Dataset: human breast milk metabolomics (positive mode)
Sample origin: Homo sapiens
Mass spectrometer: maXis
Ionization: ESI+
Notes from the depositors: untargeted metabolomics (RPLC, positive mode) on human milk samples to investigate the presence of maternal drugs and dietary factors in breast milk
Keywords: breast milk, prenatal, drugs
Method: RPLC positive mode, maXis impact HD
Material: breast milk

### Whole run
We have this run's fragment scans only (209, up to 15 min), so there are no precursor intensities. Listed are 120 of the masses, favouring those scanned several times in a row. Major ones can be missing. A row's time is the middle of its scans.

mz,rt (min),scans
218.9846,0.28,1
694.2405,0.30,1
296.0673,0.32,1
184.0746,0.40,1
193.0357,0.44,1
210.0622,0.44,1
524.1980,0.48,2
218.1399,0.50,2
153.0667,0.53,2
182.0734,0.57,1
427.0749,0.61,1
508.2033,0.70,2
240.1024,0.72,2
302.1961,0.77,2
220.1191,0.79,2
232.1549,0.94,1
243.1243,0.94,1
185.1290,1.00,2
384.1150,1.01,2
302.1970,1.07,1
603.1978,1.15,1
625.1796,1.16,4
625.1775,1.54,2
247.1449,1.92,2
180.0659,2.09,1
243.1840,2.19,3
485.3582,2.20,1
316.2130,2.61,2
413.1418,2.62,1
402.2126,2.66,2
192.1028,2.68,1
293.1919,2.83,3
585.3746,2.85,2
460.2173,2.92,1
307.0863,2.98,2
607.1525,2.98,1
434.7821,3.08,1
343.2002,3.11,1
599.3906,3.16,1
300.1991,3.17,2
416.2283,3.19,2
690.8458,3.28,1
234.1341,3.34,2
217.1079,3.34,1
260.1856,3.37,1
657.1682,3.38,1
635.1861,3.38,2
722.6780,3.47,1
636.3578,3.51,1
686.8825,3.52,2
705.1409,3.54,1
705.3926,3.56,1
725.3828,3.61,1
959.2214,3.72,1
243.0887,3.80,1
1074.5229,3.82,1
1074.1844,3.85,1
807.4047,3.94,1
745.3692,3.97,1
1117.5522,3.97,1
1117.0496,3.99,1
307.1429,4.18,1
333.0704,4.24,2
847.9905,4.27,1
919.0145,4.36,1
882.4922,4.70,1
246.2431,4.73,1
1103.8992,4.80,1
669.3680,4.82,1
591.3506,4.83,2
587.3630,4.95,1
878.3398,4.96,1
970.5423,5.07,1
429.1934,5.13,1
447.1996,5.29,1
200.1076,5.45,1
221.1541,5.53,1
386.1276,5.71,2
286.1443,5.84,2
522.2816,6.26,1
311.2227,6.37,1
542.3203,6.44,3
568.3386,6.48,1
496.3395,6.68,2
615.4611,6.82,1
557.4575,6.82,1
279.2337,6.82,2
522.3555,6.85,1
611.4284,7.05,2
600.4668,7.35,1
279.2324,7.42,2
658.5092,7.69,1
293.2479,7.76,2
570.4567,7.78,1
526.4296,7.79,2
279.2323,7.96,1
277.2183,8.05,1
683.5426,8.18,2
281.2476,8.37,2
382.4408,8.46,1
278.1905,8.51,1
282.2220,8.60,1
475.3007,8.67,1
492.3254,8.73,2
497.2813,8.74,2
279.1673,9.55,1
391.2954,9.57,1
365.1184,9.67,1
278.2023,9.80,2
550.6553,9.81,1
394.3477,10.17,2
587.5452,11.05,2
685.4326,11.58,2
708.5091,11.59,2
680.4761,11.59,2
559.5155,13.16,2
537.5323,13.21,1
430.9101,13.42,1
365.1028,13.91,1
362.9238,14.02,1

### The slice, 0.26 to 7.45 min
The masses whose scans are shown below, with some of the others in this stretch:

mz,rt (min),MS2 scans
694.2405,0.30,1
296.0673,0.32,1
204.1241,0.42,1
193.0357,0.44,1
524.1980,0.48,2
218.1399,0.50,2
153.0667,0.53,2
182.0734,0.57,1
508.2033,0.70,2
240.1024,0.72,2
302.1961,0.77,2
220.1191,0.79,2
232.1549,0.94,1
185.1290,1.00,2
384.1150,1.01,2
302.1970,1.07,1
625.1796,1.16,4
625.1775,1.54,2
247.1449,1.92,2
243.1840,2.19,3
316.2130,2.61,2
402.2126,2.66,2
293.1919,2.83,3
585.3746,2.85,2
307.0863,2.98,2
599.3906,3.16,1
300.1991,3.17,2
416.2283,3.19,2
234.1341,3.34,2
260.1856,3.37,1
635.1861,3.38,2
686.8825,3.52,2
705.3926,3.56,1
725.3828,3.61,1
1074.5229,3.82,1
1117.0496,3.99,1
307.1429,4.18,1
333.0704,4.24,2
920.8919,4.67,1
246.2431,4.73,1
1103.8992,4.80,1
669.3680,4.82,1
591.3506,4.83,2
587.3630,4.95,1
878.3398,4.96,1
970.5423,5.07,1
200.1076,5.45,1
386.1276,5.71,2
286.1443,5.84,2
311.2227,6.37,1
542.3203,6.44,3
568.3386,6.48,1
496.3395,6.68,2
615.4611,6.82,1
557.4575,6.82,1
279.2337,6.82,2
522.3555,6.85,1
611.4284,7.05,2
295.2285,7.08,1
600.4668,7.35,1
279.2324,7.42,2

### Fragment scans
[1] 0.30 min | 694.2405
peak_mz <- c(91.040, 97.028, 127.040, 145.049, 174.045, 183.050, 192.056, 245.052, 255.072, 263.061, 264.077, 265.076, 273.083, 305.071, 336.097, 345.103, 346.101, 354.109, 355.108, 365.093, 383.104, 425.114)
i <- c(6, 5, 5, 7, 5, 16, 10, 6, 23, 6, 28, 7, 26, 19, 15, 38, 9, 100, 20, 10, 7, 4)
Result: Formula candidates: C32H40NO16+, score 0.12. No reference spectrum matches.

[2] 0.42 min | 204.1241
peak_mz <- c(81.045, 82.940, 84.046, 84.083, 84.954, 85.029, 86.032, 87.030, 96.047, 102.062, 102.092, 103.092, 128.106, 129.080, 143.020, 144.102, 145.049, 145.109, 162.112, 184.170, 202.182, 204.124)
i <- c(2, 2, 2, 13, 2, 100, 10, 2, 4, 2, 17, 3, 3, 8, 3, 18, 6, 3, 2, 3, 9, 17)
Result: The ion is C9H18NO4+. Confidence 1.00.
Assigned peaks:
  85.029 C4H5O2+
  102.092 C5H12NO+
  144.102 C7H14NO2+
  145.049 C6H9O4+
  204.124 precursor

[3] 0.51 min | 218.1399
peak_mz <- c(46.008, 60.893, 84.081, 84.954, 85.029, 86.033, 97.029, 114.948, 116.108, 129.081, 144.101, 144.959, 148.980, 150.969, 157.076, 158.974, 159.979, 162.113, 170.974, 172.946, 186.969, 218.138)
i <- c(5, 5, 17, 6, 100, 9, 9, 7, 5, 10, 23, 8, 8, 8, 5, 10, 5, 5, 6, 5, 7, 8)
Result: The ion is C10H20NO4+. Confidence 0.99.
Assigned peaks:
  84.081 C5H10N+
  85.029 C4H5O2+
  97.029 C5H5O2+
  116.108 C6H14NO+
  144.101 C7H14NO2+
  162.113 C7H16NO3+
  218.138 precursor

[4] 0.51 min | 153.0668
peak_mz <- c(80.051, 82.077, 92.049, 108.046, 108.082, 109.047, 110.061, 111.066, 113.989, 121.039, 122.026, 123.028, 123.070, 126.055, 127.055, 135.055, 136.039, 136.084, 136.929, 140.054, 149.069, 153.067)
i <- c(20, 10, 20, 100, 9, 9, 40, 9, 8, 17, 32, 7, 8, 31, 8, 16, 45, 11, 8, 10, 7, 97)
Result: Ion C7H9N2O2+, likely [M+H]+ of C7H8N2O2; structure open. Confidence 0.90.
Assigned peaks:
  92.049 C6H6N+
  108.046 C6H6NO+
  110.061 C6H8NO+
  121.039 C6H5N2O+
  126.055 C6H8NO2+
  135.055 C7H7N2O+
  136.039 C7H6NO2+
  153.067 precursor
Structure candidates for C7H8N2O2 [M+H]+, most likely first:
  N1-Methyl-2-pyridone-5-carboxamide, Cn1cc(C(N)=O)ccc1=O 0.11
  other 0.89

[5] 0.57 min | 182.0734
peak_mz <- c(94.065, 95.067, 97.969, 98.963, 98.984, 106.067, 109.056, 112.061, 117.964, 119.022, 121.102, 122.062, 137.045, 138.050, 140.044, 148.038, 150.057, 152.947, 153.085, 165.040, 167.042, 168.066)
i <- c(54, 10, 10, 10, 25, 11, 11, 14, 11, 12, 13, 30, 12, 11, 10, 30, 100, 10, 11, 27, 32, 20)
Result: Small ions: 121.102 C9H13+. No confident formula. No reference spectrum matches.

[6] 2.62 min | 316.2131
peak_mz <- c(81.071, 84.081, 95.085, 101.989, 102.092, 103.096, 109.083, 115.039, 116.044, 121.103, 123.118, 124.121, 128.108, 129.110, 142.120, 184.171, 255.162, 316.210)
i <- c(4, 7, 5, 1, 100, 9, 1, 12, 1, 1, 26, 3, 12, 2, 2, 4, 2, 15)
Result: Ion C16H30NO5+, likely [M+H]+ of C16H29NO5; structure open. Confidence 0.91. Class: Fatty Acyls.
Assigned peaks:
  84.081 C5H10N+
  95.085 C7H11+
  102.092 C5H12NO+
  115.039 C5H7O3+
  123.118 C9H15+
  128.108 C7H14NO+
  184.171 C11H22NO+
  316.210 precursor
Structure candidates for C16H29NO5 [M+H]+, most likely first:
  COC(=O)CCC(=O)OCCN1C(C)(C)CC(O)CC1(C)C 0.11
  CC1(C)CC(OC(=O)CCCC(=O)O)CC(C)(C)N1CCO (in silico) 0.03
  COC(=O)CCC(=O)OC1CC(C)(C)N(CCO)C(C)(C)C1 (in silico) 0.03
  other 0.83

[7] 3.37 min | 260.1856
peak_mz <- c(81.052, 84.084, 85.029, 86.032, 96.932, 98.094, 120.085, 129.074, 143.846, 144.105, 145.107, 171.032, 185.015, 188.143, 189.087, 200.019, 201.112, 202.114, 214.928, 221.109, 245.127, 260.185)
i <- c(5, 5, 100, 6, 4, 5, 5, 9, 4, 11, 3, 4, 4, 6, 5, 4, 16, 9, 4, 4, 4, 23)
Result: The ion is C13H26NO4+. Confidence 0.95. Class: Fatty Acyls.
Assigned peaks:
  85.029 C4H5O2+
  188.143 C13H18N+
  201.112 C10H17O4+
  260.185 precursor

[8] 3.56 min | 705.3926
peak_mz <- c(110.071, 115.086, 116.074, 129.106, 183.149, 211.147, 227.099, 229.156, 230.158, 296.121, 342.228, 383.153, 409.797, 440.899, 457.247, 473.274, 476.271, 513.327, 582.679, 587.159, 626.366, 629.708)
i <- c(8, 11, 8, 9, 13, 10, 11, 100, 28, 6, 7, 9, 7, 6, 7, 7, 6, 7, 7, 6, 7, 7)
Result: Best formula C44H50F2N4O2 as [M+H]+; not identified further.
Assigned peaks:
  110.071 C5H8N3+
  115.086 C5H11N2O+
  183.149 C10H19N2O+
  211.147 C16H19+
  342.228 C19H30F2NO2+
  457.247 C30H31F2N2+

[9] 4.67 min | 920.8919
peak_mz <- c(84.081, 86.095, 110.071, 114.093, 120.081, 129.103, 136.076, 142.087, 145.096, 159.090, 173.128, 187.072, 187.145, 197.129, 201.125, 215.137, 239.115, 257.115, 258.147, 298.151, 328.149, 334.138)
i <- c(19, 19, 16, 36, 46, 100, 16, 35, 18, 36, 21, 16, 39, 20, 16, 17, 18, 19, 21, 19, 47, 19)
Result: Small ions: 120.081 C8H10N+, 114.093 C6H12NO+, 86.095 C5H12N+, 84.081 C5H10N+. Commonly read as 120.081 (phenylalanine immonium), 86.095 (leucine or isoleucine immonium), 84.081 (lysine or pipecolate immonium), though other structures fit. No confident formula. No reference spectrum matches.

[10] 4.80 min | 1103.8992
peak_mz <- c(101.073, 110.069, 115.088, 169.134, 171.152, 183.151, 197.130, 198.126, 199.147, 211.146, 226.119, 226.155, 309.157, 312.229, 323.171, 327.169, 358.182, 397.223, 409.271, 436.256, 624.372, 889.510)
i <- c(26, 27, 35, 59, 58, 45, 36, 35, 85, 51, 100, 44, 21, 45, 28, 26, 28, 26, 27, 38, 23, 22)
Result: Small ions: 115.088 C5H11N2O+, 101.073 C4H9N2O+. No confident formula. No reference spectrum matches.

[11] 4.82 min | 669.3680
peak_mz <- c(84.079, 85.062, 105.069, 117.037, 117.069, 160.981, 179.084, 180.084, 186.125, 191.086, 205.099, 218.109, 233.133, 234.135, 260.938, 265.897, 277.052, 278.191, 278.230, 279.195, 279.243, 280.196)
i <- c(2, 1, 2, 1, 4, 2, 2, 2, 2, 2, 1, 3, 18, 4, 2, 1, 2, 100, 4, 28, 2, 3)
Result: The ion is C42H50N2NaO4+. Confidence 0.91.
Structure candidates for C21H25NO2 [2M+Na]+, most likely first:
  CN(C)CCCC1(OC=O)c2ccccc2CCc2ccccc21 (in silico) 0.15
  other 0.85

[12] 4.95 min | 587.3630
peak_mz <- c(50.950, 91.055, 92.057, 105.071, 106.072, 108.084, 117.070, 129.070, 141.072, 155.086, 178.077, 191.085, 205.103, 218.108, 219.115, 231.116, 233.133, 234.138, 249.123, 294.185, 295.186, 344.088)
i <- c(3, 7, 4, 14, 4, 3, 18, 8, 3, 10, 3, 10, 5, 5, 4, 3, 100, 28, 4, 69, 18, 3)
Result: The ion is C40H47N2O2+. Confidence 0.99. Class: Dibenzocycloheptenes.
Assigned peaks:
  91.055 C7H7+
  105.071 C8H9+
  117.070 C9H9+
  129.070 C10H9+
  155.086 C12H11+
  191.085 C15H11+
  205.103 C16H13+
  233.133 C18H17+
  294.185 C20H24NO+

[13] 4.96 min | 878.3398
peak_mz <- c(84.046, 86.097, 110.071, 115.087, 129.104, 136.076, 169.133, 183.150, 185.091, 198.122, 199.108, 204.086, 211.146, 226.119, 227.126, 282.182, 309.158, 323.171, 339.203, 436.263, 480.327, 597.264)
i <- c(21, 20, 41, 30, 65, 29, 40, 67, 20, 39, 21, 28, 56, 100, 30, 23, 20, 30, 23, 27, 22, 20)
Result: Small ions: 115.087 C5H11N2O+, 86.097 C5H12N+, 84.046 C4H6NO+. Commonly read as 86.097 (leucine or isoleucine immonium), 84.046 (glutamate or glutamine fragment), though other structures fit. No confident formula. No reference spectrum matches.

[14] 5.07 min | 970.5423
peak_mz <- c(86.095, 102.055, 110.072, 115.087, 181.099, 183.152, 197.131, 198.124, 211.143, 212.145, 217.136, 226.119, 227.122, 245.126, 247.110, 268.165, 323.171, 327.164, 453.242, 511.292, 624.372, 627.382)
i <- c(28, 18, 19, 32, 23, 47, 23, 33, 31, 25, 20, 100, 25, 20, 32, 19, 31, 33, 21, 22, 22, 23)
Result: Small ions: 115.087 C5H11N2O+, 102.055 C4H8NO2+, 86.095 C5H12N+. Commonly read as 86.095 (leucine or isoleucine immonium), though other structures fit. No confident formula. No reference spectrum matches.

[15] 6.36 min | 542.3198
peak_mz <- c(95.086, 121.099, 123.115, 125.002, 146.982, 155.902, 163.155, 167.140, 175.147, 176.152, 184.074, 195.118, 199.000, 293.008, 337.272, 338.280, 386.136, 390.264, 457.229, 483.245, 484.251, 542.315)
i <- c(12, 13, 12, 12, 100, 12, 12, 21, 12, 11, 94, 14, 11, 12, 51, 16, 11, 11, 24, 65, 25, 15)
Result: Ion formula probably C26H50NNaO7P+. Confidence 0.70. Class: Glycerophospholipids. This scan alone may not settle the call.
Assigned peaks:
  95.086 C7H11+
  146.982 C2H5NaO4P+
  167.140 C9H20NaO+
  195.118 C15H15+
  386.136 C15H26NNaO7P+
  483.245 C23H41NaO7P+

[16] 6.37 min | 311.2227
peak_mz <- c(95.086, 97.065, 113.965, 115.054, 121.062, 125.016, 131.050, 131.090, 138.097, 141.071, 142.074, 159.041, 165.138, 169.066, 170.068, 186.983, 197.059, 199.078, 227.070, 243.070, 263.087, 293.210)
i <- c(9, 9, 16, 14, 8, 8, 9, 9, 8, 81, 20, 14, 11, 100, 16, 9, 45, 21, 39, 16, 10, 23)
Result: Ion formula probably C18H31O4+. This scan alone may not settle the call.

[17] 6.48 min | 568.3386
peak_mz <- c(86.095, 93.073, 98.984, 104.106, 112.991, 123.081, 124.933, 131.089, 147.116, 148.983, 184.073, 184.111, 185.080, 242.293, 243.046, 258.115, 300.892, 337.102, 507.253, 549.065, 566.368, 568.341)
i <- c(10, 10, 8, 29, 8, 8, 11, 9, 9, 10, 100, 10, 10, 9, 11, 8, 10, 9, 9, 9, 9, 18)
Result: Level 3: LPC 22:6 | C30H50NO7P | [M+H]+.
Assigned peaks:
  98.984 H4O4P+
  104.106 C5H14NO+
  123.081 C8H11O+
  147.116 C11H15+
  184.073 C5H15NO4P+
  185.080 C9H13O4+
  258.115 C15H16NO3+
  568.341 precursor

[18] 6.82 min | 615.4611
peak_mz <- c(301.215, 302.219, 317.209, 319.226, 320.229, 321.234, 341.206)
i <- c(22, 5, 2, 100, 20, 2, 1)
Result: The ion is C36H64NaO6+. Confidence 0.96. Class: Fatty Acyls.

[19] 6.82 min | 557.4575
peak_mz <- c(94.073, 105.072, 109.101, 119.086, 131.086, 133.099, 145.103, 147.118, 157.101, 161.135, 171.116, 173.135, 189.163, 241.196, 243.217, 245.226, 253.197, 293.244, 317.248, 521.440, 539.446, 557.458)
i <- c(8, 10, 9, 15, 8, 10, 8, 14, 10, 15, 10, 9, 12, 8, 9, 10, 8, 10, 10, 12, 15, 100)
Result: Ion formula probably C36H61O4+. Confidence 0.54.
Assigned peaks:
  109.101 C8H13+
  119.086 C9H11+
  131.086 C10H11+
  147.118 C11H15+
  157.101 C12H13+
  171.116 C13H15+
  189.163 C14H21+
  241.196 C18H25+
  245.226 C18H29+
  253.197 C19H25+
  317.248 C21H33O2+
  521.440 C36H57O2+
  539.446 C36H59O3+
  557.458 precursor
Structure candidates for C36H60O4 [M+H]+, most likely first:
  CCC=CCC=CCC=CCC=CCC=CCCCC(=O)OC(CCCCC)CCCCCCCCCC(=O)O 0.07
  CCC=CCC=CCC=CCC=CCC=CCCCC(=O)OC(CCCC)CCCCCCCCCCC(=O)O 0.06
  CCC=CCC=CCC=CCC=CCC=CCCCC(=O)OC(CCCCCCCCC)CCCCCC(=O)O 0.05
  other 0.82

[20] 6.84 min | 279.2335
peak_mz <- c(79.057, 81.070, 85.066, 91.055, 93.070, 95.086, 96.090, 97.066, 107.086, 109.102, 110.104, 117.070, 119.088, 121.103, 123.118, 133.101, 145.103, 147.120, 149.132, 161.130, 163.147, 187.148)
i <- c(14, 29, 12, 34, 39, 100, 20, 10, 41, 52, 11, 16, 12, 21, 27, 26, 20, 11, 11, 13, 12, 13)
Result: Likely the lipid FA 18:3 (C18H30O2, [M+H]+). Confidence 0.79.
Assigned peaks:
  81.070 C6H9+
  85.066 C5H9O+
  91.055 C7H7+
  93.070 C7H9+
  95.086 C7H11+
  97.066 C6H9O+
  107.086 C8H11+
  109.102 C8H13+
  117.070 C9H9+
  121.103 C9H13+
  123.118 C9H15+
  133.101 C10H13+
  145.103 C11H13+
  149.132 C11H17+
  163.147 C12H19+

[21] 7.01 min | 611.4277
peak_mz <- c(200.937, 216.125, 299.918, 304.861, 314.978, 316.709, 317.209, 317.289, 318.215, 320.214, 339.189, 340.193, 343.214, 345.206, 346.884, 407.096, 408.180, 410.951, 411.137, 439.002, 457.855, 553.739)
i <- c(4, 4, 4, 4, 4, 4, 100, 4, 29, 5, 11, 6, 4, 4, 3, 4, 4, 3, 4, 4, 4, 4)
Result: Ion formula probably C36H60NaO6+. Another ion of the same compound would help confirm this. Confidence 0.68.
Assigned peaks:
  343.214 C18H31O6+

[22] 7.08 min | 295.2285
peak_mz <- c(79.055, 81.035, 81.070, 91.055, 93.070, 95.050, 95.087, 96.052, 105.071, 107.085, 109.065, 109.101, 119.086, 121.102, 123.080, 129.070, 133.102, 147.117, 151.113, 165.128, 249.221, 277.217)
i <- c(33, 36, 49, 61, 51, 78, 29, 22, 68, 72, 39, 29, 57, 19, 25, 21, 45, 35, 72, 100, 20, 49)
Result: A weak lead: FA 18:3;O, C18H30O3, [M+H]+. Confidence 0.69.
Assigned peaks:
  79.055 C6H7+
  81.035 C5H5O+
  81.070 C6H9+
  91.055 C7H7+
  93.070 C7H9+
  95.050 C6H7O+
  95.087 C7H11+
  105.071 C8H9+
  107.085 C8H11+
  109.065 C7H9O+
  109.101 C8H13+
  119.086 C9H11+
  121.102 C9H13+
  123.080 C8H11O+
  129.070 C10H9+
  133.102 C10H13+
  147.117 C11H15+
  151.113 C10H15O+
  165.128 C11H17O+
  249.221 C17H29O+
  277.217 C18H29O2+

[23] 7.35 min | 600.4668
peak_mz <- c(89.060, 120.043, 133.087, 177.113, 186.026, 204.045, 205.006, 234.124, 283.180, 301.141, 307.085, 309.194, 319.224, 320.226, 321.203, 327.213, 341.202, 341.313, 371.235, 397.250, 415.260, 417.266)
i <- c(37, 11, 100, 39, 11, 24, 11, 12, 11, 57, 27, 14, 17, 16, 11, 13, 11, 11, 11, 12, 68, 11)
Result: [M+NH4]+ of C30H62O10; a weak lead is Polidocanol, CCCCCCCCCCCCOCCOCCOCCOCCOCCOCCOCCOCCOCCO or something close to it.

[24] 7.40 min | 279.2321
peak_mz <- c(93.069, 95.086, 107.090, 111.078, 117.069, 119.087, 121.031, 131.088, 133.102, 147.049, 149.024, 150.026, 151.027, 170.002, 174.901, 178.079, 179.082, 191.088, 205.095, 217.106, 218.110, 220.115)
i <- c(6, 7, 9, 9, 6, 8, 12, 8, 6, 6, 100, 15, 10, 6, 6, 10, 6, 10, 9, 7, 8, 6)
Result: Ion formula probably C18H31O2+. This scan alone may not settle the call. Much of the strong signal is not assigned to this ion.

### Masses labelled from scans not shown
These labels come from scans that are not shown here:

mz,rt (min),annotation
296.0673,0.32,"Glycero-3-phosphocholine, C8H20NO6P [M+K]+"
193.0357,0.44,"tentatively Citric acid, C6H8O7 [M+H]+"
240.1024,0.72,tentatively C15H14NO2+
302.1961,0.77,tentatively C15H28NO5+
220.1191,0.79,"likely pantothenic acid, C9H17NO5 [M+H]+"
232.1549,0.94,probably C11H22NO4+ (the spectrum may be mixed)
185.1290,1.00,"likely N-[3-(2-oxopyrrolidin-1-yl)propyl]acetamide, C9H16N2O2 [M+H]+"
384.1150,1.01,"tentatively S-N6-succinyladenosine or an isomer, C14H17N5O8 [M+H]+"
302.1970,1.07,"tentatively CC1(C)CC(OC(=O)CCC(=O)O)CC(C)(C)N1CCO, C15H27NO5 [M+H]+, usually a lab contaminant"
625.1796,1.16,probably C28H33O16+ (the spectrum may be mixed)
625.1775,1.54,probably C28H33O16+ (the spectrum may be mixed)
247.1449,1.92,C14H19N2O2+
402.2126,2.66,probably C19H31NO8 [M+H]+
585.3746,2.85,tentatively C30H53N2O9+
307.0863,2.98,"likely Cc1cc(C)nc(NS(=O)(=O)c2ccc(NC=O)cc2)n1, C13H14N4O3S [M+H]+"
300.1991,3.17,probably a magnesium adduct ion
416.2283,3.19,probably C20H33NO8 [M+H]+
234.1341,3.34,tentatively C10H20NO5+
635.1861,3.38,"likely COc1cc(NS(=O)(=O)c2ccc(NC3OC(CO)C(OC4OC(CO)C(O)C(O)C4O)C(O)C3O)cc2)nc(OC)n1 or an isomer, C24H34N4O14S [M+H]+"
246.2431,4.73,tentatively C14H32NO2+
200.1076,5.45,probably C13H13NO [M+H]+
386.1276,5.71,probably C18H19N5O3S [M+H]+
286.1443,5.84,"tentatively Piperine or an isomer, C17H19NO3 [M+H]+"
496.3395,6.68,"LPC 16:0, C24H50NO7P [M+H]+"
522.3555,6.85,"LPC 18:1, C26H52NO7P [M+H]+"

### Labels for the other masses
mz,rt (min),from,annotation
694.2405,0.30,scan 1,not assigned
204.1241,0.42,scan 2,C9H18NO4+
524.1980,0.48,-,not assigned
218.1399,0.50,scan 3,C10H20NO4+
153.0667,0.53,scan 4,probably C7H8N2O2 [M+H]+
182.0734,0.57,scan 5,not assigned
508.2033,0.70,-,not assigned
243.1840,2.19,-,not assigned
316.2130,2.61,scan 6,probably C16H29NO5 [M+H]+
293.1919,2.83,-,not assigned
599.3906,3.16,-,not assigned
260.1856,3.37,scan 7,C13H26NO4+
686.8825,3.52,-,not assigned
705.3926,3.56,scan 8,probably C44H50F2N4O2 [M+H]+
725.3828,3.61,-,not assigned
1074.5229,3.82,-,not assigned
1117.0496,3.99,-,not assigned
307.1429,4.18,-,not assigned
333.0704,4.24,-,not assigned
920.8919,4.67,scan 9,not assigned
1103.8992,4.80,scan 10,not assigned
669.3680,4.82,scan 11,C42H50N2NaO4+
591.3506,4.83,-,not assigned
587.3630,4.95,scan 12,C40H47N2O2+
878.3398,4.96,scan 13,not assigned
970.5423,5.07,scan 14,not assigned
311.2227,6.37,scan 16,tentatively C18H31O4+
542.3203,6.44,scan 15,tentatively C26H50NNaO7P+
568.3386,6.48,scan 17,"LPC 22:6, C30H50NO7P [M+H]+"
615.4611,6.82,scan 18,C36H64NaO6+
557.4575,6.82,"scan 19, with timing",probably [2M+H]+ of the molecule that gives 279.2337 (likely FA 18:3)
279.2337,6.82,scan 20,"likely FA 18:3, C18H30O2 [M+H]+"
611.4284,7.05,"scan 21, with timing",probably [2M+Na]+ of the molecule that gives 295.2285 (tentatively FA 18:3;O)
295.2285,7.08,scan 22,"tentatively FA 18:3;O, C18H30O3 [M+H]+"
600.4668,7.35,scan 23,"tentatively Polidocanol or an isomer, C30H62O10 [M+NH4]+, usually a lab contaminant"
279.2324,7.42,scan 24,tentatively C18H31O2+ (the spectrum may be mixed)

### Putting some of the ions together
- At 6.82 min, 2 masses probably come from one molecule, likely FA 18:3 (C18H30O2): 279.2337 [M+H]+ and 557.4575 [2M+H]+.
- At 7.08 min, 2 masses probably come from one molecule, tentatively FA 18:3;O (C18H30O3): 295.2285 [M+H]+ and 611.4284 [2M+Na]+.